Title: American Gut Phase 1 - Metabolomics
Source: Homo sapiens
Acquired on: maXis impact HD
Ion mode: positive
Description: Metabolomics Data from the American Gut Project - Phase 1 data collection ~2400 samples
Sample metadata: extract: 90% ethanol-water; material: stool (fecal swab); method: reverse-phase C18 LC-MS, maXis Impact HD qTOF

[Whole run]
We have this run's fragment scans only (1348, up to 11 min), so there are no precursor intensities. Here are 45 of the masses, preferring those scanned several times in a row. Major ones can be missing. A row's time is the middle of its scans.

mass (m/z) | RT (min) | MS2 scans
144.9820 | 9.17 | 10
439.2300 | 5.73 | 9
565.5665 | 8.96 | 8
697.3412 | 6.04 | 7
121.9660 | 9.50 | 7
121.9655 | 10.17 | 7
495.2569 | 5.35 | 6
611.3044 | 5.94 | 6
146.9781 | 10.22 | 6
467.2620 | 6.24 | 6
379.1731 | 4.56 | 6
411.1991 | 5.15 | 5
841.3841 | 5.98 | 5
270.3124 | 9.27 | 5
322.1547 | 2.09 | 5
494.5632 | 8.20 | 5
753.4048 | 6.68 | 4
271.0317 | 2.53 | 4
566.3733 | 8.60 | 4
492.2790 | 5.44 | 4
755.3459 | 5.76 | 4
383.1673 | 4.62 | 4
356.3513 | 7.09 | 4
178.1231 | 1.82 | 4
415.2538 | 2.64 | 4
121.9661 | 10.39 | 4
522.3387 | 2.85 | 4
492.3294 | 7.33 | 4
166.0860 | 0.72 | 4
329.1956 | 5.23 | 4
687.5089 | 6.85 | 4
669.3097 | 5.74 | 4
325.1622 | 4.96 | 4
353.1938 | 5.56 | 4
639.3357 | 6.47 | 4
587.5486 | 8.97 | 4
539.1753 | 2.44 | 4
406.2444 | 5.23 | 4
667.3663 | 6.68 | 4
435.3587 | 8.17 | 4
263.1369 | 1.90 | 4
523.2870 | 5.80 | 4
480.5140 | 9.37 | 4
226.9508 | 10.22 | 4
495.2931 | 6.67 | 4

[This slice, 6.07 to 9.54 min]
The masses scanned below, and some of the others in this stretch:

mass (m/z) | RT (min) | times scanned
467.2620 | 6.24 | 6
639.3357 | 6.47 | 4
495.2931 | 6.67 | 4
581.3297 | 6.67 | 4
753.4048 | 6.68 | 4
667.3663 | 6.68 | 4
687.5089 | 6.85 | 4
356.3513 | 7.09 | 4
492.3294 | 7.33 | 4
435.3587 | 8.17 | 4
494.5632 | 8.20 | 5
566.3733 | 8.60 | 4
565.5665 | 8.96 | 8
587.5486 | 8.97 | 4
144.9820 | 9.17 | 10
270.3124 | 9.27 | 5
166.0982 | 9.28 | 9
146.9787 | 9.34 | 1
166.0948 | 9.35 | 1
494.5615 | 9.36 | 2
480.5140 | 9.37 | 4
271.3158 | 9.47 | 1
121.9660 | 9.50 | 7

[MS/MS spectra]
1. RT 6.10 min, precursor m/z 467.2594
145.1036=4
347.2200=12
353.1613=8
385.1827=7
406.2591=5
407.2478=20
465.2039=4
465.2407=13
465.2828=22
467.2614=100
Tentative composition C23H40NaO8+. A better scan would help confirm this.

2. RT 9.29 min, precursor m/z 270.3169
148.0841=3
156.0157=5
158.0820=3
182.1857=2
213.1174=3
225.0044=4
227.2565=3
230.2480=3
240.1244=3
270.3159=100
Tentative composition C18H40N+. A better scan would help confirm this.

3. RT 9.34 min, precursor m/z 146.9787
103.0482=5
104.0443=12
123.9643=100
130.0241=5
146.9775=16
Reads as inorganic or metal-containing ion.

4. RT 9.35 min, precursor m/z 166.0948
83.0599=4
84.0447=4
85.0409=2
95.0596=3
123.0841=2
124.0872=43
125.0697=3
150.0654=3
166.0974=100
C8H12N3O+; most likely C8H11N3O as [M+H]+. No structure assigned.
Peaks:
- m/z 83.0599 C4H7N2+ loss of C4H5NO
- m/z 84.0447 C4H6NO+ loss of C4H6N2
- m/z 95.0596 C5H7N2+ loss of C3H5NO
- m/z 124.0872 C6H10N3+ loss of C2H2O
- m/z 125.0697 C6H9N2O+ loss of C2H3N
- m/z 150.0654 C7H8N3O+ loss of CH4
- m/z 166.0974 C8H12N3O+ precursor
Chance of each structure for C8H11N3O [M+H]+:
- CC(=O)Nc1ccc(C)c(N)n1 (in silico): 0.08
- CC(=O)Nc1cc(C)cc(N)n1 (in silico): 0.04
- CC(=O)Nc1nc(N)ccc1C (in silico): 0.03
- none of these: 0.85

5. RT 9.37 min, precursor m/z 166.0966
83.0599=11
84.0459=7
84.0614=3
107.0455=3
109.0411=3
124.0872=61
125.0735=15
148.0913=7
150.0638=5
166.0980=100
C8H12N3O+; most likely C8H11N3O as [M+H]+. No structure assigned. A better scan would help confirm this.
Peaks:
- m/z 83.0599 C4H7N2+ loss of C4H5NO
- m/z 124.0872 C6H10N3+ loss of C2H2O
- m/z 166.0980 C8H12N3O+ precursor
Chance of each structure for C8H11N3O [M+H]+:
- CC(=O)Nc1cnc(C)nc1C (in silico): 0.05
- N-(2,5-dimethylpyrimidin-4-yl)acetamide, CC(=O)Nc1nc(C)ncc1C (in silico): 0.05
- N-(4,6-dimethylpyrimidin-2-yl)acetamide, CC(=O)Nc1nc(C)cc(C)n1: 0.04
- 1-(4,6-dimethyl-1,3,5-triazin-2-yl)propan-2-one, CC(=O)Cc1nc(C)nc(C)n1: 0.04
- none of these: 0.82

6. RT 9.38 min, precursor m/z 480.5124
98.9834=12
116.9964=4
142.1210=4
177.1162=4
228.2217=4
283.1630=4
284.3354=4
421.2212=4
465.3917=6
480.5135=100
Tentative composition C32H66NO+. A better scan would help confirm this.

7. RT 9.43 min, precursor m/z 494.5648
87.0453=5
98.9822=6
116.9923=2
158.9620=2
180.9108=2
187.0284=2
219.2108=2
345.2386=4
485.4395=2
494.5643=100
Tentative composition C34H72N+. A better scan would help confirm this.

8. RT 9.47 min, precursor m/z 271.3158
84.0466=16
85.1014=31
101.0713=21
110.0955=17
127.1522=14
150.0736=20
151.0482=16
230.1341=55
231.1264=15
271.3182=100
Unknown.

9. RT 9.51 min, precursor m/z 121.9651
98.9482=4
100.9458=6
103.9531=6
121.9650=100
Reads as inorganic or metal-containing ion.

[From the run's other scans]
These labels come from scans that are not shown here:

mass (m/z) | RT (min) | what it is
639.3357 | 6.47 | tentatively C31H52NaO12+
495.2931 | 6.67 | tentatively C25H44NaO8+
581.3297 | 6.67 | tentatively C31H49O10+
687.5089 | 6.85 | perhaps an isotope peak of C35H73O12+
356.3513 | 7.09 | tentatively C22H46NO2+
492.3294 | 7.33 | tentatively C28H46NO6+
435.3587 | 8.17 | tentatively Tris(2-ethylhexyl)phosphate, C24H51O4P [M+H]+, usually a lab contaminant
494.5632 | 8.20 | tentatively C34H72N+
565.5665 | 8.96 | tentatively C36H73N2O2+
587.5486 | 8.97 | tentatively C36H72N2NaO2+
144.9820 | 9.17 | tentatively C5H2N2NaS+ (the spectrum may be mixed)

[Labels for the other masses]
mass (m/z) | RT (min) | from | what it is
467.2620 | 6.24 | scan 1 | tentatively C23H40NaO8+
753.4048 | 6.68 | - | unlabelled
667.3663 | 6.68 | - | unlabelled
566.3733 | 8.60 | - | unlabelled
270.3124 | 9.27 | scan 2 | tentatively C18H40N+
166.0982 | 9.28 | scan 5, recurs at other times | probably C8H11N3O [M+H]+ (perhaps background, or a peak's tail)
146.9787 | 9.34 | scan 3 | probably an inorganic or metal-containing ion
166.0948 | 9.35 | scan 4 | probably C8H11N3O [M+H]+
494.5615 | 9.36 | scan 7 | tentatively C34H72N+
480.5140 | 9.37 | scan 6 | tentatively C32H66NO+
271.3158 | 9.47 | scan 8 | unlabelled
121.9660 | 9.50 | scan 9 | probably an inorganic or metal-containing ion